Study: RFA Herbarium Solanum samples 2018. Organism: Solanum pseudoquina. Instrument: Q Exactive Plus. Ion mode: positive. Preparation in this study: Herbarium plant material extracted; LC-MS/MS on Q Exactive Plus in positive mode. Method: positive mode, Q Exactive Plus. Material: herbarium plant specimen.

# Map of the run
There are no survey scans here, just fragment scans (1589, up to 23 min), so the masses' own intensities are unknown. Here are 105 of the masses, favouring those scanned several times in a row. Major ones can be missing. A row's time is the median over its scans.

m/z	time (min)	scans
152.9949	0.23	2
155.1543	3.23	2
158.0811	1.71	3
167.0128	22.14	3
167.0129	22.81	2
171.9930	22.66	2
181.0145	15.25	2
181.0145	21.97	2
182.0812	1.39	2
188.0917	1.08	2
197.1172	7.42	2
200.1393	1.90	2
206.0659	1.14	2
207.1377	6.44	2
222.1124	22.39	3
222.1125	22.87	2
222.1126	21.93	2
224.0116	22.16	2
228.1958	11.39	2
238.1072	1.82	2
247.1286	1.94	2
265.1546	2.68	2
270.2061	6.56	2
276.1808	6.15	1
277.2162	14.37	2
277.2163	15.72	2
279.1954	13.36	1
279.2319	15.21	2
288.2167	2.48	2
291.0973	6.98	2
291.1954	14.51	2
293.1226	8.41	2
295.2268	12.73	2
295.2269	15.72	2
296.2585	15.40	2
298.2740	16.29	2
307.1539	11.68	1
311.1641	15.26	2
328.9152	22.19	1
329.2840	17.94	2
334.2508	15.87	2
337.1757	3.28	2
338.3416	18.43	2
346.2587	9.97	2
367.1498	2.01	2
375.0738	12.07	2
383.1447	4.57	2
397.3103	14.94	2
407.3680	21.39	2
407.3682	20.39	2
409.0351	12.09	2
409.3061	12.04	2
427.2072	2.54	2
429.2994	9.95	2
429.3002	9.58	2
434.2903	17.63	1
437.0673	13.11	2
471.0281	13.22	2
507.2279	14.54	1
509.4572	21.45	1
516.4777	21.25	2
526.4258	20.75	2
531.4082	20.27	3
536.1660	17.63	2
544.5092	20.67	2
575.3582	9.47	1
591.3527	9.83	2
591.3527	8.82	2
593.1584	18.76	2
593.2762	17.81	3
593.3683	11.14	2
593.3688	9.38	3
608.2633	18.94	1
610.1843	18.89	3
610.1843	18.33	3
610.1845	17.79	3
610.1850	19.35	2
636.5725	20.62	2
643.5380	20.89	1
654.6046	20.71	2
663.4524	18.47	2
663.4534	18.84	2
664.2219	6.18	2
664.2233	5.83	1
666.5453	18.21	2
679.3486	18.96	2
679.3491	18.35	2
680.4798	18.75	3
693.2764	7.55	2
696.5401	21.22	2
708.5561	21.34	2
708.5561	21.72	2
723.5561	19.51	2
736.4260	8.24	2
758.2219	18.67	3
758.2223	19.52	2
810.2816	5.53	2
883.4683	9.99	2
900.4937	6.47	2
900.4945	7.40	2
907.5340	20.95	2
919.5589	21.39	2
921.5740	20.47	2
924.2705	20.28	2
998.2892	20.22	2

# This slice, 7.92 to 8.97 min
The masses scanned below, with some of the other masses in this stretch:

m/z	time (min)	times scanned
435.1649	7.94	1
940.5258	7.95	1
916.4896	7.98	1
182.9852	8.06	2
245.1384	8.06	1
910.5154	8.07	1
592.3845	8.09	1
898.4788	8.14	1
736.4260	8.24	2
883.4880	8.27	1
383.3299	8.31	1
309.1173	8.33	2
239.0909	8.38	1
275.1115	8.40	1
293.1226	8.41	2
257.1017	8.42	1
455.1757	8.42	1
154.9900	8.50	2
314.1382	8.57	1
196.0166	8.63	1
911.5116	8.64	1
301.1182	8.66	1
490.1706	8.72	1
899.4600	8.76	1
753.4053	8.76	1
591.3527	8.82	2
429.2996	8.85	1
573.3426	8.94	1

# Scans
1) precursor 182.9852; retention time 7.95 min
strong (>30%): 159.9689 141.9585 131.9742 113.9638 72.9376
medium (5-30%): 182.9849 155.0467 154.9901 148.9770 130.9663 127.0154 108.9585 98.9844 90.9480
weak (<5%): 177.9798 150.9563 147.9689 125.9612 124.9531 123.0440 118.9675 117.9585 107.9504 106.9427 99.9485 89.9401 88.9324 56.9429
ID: Reads as inorganic or metal-containing ion.

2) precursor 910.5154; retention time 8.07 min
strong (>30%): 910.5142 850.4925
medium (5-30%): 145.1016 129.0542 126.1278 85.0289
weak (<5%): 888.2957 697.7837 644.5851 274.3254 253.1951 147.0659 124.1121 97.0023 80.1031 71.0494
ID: Ion formula probably C47H76NO16+. Class: Steroids and steroid derivatives.
Fragment ions: 71.0494 C4H7O+ | 85.0289 C4H5O2+ | 124.1121 C8H14N+ | 126.1278 C8H16N+ | 129.0542 C6H9O3+ | 145.1016 C11H13+ | 147.0659 C6H11O4+ | 253.1951 C19H25+ | 850.4925 C45H72NO14+ | 910.5142 C47H76NO16+ precursor
Chance of each structure for C47H75NO16 [M+H]+: CC(=O)OC1CC(C)CN2C3CC4C5CC=C6CC(OC7OC(CO)C(OC8OC(C)C(O)C(O)C8O)C(O)C7OC7OC(C)C(O)C(O)C7O)CCC6(C)C5CCC4(C)C3C(C)C12: 21% | CC(=O)OC1CC2C3CC=C4CC(OC5OC(CO)C(OC6OC(C)C(O)C(O)C6O)C(O)C5OC5OC(C)C(O)C(O)C5O)CCC4(C)C3CCC2(C)C1C(C)C1=NCC(C)CC1 (in silico): 4% | something else: 75%

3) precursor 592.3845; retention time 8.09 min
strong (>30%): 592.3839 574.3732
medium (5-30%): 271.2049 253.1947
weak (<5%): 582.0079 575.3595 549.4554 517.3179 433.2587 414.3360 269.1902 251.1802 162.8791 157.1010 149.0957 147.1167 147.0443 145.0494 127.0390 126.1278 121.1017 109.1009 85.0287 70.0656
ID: Composition C33H54NO8+; not identified further.
Fragment ions: 85.0287 C4H5O2+ | 127.0390 C6H7O3+ | 157.1010 C12H13+ | 251.1802 C19H23+ | 253.1947 C19H25+ | 269.1902 C19H25O+ | 271.2049 C19H27O+ | 414.3360 C27H44NO2+ | 433.2587 C25H37O6+ | 574.3732 C33H52NO7+ | 575.3595 C33H51O8+ | 592.3839 C33H54NO8+ precursor

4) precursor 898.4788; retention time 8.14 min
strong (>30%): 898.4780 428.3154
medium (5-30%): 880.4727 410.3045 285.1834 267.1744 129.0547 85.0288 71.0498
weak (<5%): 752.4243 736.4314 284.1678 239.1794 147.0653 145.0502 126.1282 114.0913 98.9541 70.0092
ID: Ion C45H72NO17+, likely [M+H]+ of C45H71NO17; structure open. Class: Steroids and steroid derivatives.
Fragment ions: 71.0498 C4H7O+ | 85.0288 C4H5O2+ | 114.0913 C6H12NO+ | 126.1282 C8H16N+ | 129.0547 C6H9O3+ | 145.0502 C6H9O4+ | 147.0653 C6H11O4+ | 239.1794 C18H23+ | 267.1744 C19H23O+ | 410.3045 C27H40NO2+ | 428.3154 C27H42NO3+ | 898.4780 C45H72NO17+ precursor
Chance of each structure for C45H71NO17 [M+H]+: CC1CCC2(NC1)OC1CC3C4C(=O)C=C5CC(OC6OC(CO)C(O)C(OC7OC(CO)C(O)C(O)C7O)C6OC6OC(C)C(O)C(O)C6O)CCC5(C)C4CCC3(C)C1C2C (in silico): 15% | something else: 85%

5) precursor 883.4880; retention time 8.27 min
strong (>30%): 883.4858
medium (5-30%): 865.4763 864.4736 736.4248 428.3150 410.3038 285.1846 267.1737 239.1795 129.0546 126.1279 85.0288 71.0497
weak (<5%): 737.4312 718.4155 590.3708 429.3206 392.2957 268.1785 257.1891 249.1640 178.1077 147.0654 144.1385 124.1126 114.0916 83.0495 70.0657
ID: By mass alone: 147.0654 C6H11O4+, 144.1385 C8H18NO+, 129.0546 C6H9O3+, 126.1279 C8H16N+, 124.1126 C8H14N+, 114.0916 C6H12NO+, 85.0288 C4H5O2+, 83.0495 C5H7O+. No confident formula. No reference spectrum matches.

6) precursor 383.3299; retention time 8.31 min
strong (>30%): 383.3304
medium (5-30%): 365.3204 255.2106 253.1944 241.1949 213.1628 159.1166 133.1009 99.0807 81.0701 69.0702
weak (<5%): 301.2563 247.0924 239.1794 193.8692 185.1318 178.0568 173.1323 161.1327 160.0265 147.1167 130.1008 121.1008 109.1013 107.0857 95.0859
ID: Ion formula probably C27H43O+.
Fragment ions: 69.0702 C5H9+ | 81.0701 C6H9+ | 95.0859 C7H11+ | 99.0807 C6H11O+ | 107.0857 C8H11+ | 109.1013 C8H13+ | 121.1008 C9H13+ | 133.1009 C10H13+ | 147.1167 C11H15+ | 159.1166 C12H15+ | 161.1327 C12H17+ | 173.1323 C13H17+ | 185.1318 C14H17+ | 239.1794 C18H23+ | 241.1949 C18H25+ | 253.1944 C19H25+ | 255.2106 C19H27+ | 365.3204 C27H41+ | 383.3304 C27H43O+ precursor
Chance of each structure for C27H42O [M+H]+: C=C(C)CC=CC(C)C1CCC2C3CC=C4CC(O)CCC4(C)C3CCC12C: 8% | CC(C)=CC=CC(C)C1CCC2C3CC=C4CC(O)CCC4(C)C3CCC12C: 5% | 5,7,22-Cholestatrien-3beta-ol, CC(C)CC=CC(C)C1CCC2C3=CC=C4CC(O)CCC4(C)C3CCC21C: 4% | something else: 83%

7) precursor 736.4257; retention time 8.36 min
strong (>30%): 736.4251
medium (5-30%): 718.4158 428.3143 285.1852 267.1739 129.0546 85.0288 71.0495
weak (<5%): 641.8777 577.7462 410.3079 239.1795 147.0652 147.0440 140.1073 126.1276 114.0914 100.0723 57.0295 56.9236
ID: Ion formula probably C39H62NO12+.
Fragment ions: 71.0495 C4H7O+ | 85.0288 C4H5O2+ | 114.0914 C6H12NO+ | 126.1276 C8H16N+ | 129.0546 C6H9O3+ | 140.1073 C8H14NO+ | 147.0440 C9H7O2+ | 147.0652 C6H11O4+ | 239.1795 C18H23+ | 267.1739 C19H23O+ | 285.1852 C19H25O2+ | 718.4158 C39H60NO11+ | 736.4251 C39H62NO12+ precursor

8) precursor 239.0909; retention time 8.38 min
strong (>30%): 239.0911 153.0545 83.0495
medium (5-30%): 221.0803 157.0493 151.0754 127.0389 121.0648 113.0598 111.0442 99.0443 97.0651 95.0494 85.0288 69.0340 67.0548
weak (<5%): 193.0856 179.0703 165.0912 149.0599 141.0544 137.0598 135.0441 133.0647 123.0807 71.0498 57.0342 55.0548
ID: Composition C12H15O5+; not identified further.
Fragment ions: 55.0548 C4H7+ | 67.0548 C5H7+ | 69.0340 C4H5O+ | 83.0495 C5H7O+ | 85.0288 C4H5O2+ | 95.0494 C6H7O+ | 97.0651 C6H9O+ | 99.0443 C5H7O2+ | 111.0442 C6H7O2+ | 113.0598 C6H9O2+ | 121.0648 C8H9O+ | 127.0389 C6H7O3+ | 133.0647 C9H9O+ | 137.0598 C8H9O2+ | 141.0544 C7H9O3+ | 151.0754 C9H11O2+ | 153.0545 C8H9O3+ | 157.0493 C7H9O4+ | 179.0703 C10H11O3+ | 193.0856 C11H13O3+ | 221.0803 C12H13O4+ | 239.0911 C12H15O5+ precursor

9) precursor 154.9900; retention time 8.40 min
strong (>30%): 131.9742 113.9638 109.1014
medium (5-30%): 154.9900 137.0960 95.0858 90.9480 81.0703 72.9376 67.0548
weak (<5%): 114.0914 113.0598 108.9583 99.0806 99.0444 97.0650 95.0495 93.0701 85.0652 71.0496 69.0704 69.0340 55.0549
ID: Probably not a sample metabolite as such: iron adduct ion, FeC4H7N2O+.

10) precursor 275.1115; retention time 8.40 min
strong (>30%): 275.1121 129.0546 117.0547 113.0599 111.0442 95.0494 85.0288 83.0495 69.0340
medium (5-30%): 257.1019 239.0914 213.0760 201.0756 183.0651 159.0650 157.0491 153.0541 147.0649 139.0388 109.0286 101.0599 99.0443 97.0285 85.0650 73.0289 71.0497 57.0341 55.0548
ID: Ion formula probably C12H19O7+.
Fragment ions: 55.0548 C4H7+ | 57.0341 C3H5O+ | 69.0340 C4H5O+ | 71.0497 C4H7O+ | 73.0289 C3H5O2+ | 83.0495 C5H7O+ | 85.0288 C4H5O2+ | 85.0650 C5H9O+ | 95.0494 C6H7O+ | 97.0285 C5H5O2+ | 99.0443 C5H7O2+ | 101.0599 C5H9O2+ | 109.0286 C6H5O2+ | 111.0442 C6H7O2+ | 113.0599 C6H9O2+ | 117.0547 C5H9O3+ | 129.0546 C6H9O3+ | 139.0388 C7H7O3+ | 147.0649 C6H11O4+ | 153.0541 C8H9O3+ | 157.0491 C7H9O4+ | 159.0650 C7H11O4+ | 183.0651 C9H11O4+ | 201.0756 C9H13O5+ | 213.0760 C10H13O5+ | 239.0914 C12H15O5+ | 257.1019 C12H17O6+ | 275.1121 C12H19O7+ precursor

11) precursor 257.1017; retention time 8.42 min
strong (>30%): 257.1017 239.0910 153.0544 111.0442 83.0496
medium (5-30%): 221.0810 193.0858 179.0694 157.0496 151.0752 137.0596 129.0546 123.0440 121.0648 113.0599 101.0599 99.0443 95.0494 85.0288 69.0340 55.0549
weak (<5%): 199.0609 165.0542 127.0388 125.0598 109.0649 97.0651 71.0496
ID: Composition C12H17O6+; not identified further. This ion alone may not settle the call.
Fragment ions: 55.0549 C4H7+ | 69.0340 C4H5O+ | 71.0496 C4H7O+ | 83.0496 C5H7O+ | 85.0288 C4H5O2+ | 95.0494 C6H7O+ | 99.0443 C5H7O2+ | 101.0599 C5H9O2+ | 111.0442 C6H7O2+ | 113.0599 C6H9O2+ | 121.0648 C8H9O+ | 123.0440 C7H7O2+ | 125.0598 C7H9O2+ | 127.0388 C6H7O3+ | 129.0546 C6H9O3+ | 137.0596 C8H9O2+ | 151.0752 C9H11O2+ | 153.0544 C8H9O3+ | 157.0496 C7H9O4+ | 179.0694 C10H11O3+ | 193.0858 C11H13O3+ | 221.0810 C12H13O4+ | 239.0910 C12H15O5+ | 257.1017 C12H17O6+ precursor

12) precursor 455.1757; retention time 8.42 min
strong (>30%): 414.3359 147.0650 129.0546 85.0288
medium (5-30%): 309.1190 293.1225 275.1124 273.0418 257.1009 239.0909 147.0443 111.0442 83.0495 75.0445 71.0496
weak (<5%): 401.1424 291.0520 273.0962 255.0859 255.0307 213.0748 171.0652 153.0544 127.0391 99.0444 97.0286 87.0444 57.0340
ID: Composition C18H31O13+; not identified further. Class: Organooxygen compounds.
Fragment ions: 57.0340 C3H5O+ | 71.0496 C4H7O+ | 75.0445 C3H7O2+ | 83.0495 C5H7O+ | 85.0288 C4H5O2+ | 111.0442 C6H7O2+ | 127.0391 C6H7O3+ | 129.0546 C6H9O3+ | 147.0443 C9H7O2+ | 147.0650 C6H11O4+ | 239.0909 C12H15O5+ | 273.0962 C12H17O7+ | 275.1124 C12H19O7+ | 293.1225 C12H21O8+ | 309.1190 C12H21O9+

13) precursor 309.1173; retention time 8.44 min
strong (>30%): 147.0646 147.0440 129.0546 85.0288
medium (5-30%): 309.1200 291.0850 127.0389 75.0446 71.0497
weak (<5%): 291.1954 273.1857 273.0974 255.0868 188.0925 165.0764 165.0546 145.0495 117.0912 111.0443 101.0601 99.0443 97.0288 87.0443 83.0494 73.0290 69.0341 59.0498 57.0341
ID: Composition C12H21O9+; not identified further.
Fragment ions: 57.0341 C3H5O+ | 71.0497 C4H7O+ | 75.0446 C3H7O2+ | 85.0288 C4H5O2+ | 127.0389 C6H7O3+ | 129.0546 C6H9O3+ | 147.0440 C9H7O2+ | 147.0646 C6H11O4+ | 309.1200 C12H21O9+ precursor

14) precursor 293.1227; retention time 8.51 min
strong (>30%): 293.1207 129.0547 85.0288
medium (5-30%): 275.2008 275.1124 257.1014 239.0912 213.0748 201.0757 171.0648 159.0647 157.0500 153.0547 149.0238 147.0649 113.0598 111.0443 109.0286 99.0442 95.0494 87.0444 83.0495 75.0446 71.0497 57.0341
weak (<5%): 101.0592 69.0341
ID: Composition C12H21O8+; not identified further.
Fragment ions: 57.0341 C3H5O+ | 69.0341 C4H5O+ | 71.0497 C4H7O+ | 75.0446 C3H7O2+ | 83.0495 C5H7O+ | 85.0288 C4H5O2+ | 87.0444 C4H7O2+ | 95.0494 C6H7O+ | 99.0442 C5H7O2+ | 101.0592 C5H9O2+ | 109.0286 C6H5O2+ | 111.0443 C6H7O2+ | 113.0598 C6H9O2+ | 129.0547 C6H9O3+ | 147.0649 C6H11O4+ | 149.0238 C8H5O3+ | 153.0547 C8H9O3+ | 157.0500 C7H9O4+ | 159.0647 C7H11O4+ | 171.0648 C8H11O4+ | 201.0757 C9H13O5+ | 213.0748 C10H13O5+ | 239.0912 C12H15O5+ | 257.1014 C12H17O6+ | 275.1124 C12H19O7+ | 293.1207 C12H21O8+ precursor

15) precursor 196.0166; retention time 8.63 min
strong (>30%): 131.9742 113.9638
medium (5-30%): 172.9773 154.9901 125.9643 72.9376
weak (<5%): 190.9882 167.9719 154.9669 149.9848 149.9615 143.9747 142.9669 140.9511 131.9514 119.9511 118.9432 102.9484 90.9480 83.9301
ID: Reads as inorganic or metal-containing ion.

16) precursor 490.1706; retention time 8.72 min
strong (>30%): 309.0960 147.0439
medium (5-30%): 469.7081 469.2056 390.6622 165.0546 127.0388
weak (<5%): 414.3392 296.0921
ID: Ion C24H28NO10+, likely [M+NH4]+ of C24H24O10; structure open.
Fragment ions: 127.0388 C6H7O3+ | 147.0439 C9H7O2+ | 165.0546 C9H9O3+ | 296.0921 C17H14NO4+ | 309.0960 C15H17O7+
Chance of each structure for C24H24O10 [M+NH4]+: O=C(C=Cc1ccc(O)cc1)OCC1OC(OC(=O)C=Cc2ccc(O)cc2)C(O)C(O)C1O: 13% | O=C(C=Cc1ccc(O)cc1)OC1OC(CO)C(OC(=O)C=Cc2ccc(O)cc2)C(O)C1O: 7% | something else: 80%

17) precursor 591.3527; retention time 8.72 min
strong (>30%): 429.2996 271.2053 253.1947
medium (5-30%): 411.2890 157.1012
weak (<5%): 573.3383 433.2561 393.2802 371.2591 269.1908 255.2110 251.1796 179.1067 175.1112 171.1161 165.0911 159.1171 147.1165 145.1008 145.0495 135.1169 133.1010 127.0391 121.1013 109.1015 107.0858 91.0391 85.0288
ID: Composition C33H51O9+; not identified further.
Fragment ions: 121.1013 C9H13+ | 157.1012 C12H13+ | 159.1171 C12H15+ | 253.1947 C19H25+ | 271.2053 C19H27O+ | 411.2890 C27H39O3+ | 429.2996 C27H41O4+

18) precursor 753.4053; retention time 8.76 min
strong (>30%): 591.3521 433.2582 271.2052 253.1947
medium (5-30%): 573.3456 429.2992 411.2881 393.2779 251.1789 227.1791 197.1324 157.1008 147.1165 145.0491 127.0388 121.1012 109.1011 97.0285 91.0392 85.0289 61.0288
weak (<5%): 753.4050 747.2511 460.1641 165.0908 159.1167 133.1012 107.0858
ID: Composition C39H61O14+; not identified further.
Fragment ions: 61.0288 C2H5O2+ | 85.0289 C4H5O2+ | 91.0392 C3H7O3+ | 97.0285 C5H5O2+ | 109.1011 C8H13+ | 121.1012 C9H13+ | 127.0388 C6H7O3+ | 133.1012 C10H13+ | 145.0491 C6H9O4+ | 147.1165 C11H15+ | 157.1008 C12H13+ | 159.1167 C12H15+ | 165.0908 C10H13O2+ | 197.1324 C15H17+ | 227.1791 C17H23+ | 251.1789 C19H23+ | 253.1947 C19H25+ | 271.2052 C19H27O+ | 393.2779 C27H37O2+ | 429.2992 C27H41O4+ | 433.2582 C25H37O6+ | 591.3521 C33H51O9+ | 753.4050 C39H61O14+ precursor

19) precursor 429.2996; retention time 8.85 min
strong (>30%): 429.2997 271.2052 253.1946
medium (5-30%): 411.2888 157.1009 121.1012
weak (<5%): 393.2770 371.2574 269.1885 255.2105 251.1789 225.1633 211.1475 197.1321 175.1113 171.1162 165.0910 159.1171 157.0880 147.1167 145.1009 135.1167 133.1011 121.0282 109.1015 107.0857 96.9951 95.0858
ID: Composition C27H41O4+; not identified further.
Fragment ions: 121.1012 C9H13+ | 157.1009 C12H13+ | 253.1946 C19H25+ | 271.2052 C19H27O+ | 411.2888 C27H39O3+ | 429.2997 C27H41O4+ precursor

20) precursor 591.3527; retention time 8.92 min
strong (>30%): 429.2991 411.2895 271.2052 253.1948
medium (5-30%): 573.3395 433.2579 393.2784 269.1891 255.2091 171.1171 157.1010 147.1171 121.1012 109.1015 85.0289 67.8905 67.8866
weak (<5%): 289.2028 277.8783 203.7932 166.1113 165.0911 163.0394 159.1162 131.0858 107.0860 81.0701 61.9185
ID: Composition C33H51O9+; not identified further.
Fragment ions: 85.0289 C4H5O2+ | 107.0860 C8H11+ | 109.1015 C8H13+ | 121.1012 C9H13+ | 131.0858 C10H11+ | 147.1171 C11H15+ | 157.1010 C12H13+ | 165.0911 C10H13O2+ | 171.1171 C13H15+ | 253.1948 C19H25+ | 269.1891 C19H25O+ | 271.2052 C19H27O+ | 393.2784 C27H37O2+ | 411.2895 C27H39O3+ | 429.2991 C27H41O4+ | 433.2579 C25H37O6+

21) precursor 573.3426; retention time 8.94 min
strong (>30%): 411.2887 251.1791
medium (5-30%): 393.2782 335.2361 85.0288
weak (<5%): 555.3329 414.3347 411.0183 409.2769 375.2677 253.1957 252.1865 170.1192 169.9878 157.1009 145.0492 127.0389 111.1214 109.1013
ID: Composition C33H49O8+; not identified further.
Fragment ions: 85.0288 C4H5O2+ | 251.1791 C19H23+ | 335.2361 C24H31O+ | 393.2782 C27H37O2+ | 411.2887 C27H39O3+

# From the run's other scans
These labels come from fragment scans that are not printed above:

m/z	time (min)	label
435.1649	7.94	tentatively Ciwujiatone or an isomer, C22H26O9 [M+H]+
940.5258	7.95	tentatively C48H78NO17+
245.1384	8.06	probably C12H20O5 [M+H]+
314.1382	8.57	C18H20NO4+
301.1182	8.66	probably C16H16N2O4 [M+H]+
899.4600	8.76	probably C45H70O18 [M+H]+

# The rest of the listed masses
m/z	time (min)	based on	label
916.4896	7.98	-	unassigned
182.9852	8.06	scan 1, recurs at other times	probably an inorganic or metal-containing ion (perhaps background, or a peak's tail)
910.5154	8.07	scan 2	tentatively C47H76NO16+
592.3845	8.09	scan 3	C33H54NO8+
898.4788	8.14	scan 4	probably C45H71NO17 [M+H]+
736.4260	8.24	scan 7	tentatively C39H62NO12+
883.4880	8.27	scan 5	unassigned
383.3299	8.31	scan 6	tentatively C27H43O+
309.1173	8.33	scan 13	C12H21O9+
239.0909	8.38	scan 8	C12H15O5+
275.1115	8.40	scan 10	tentatively C12H19O7+
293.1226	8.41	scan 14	C12H21O8+
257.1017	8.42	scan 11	probably C12H17O6+
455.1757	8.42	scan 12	C18H31O13+
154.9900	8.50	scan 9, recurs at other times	probably an iron adduct ion (perhaps background, or a peak's tail)
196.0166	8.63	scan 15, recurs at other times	probably an inorganic or metal-containing ion (perhaps background, or a peak's tail)
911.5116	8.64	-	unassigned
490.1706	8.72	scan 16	probably C24H24O10 [M+NH4]+
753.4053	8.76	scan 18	C39H61O14+
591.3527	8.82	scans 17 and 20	C33H51O9+
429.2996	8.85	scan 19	C27H41O4+
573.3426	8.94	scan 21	C33H49O8+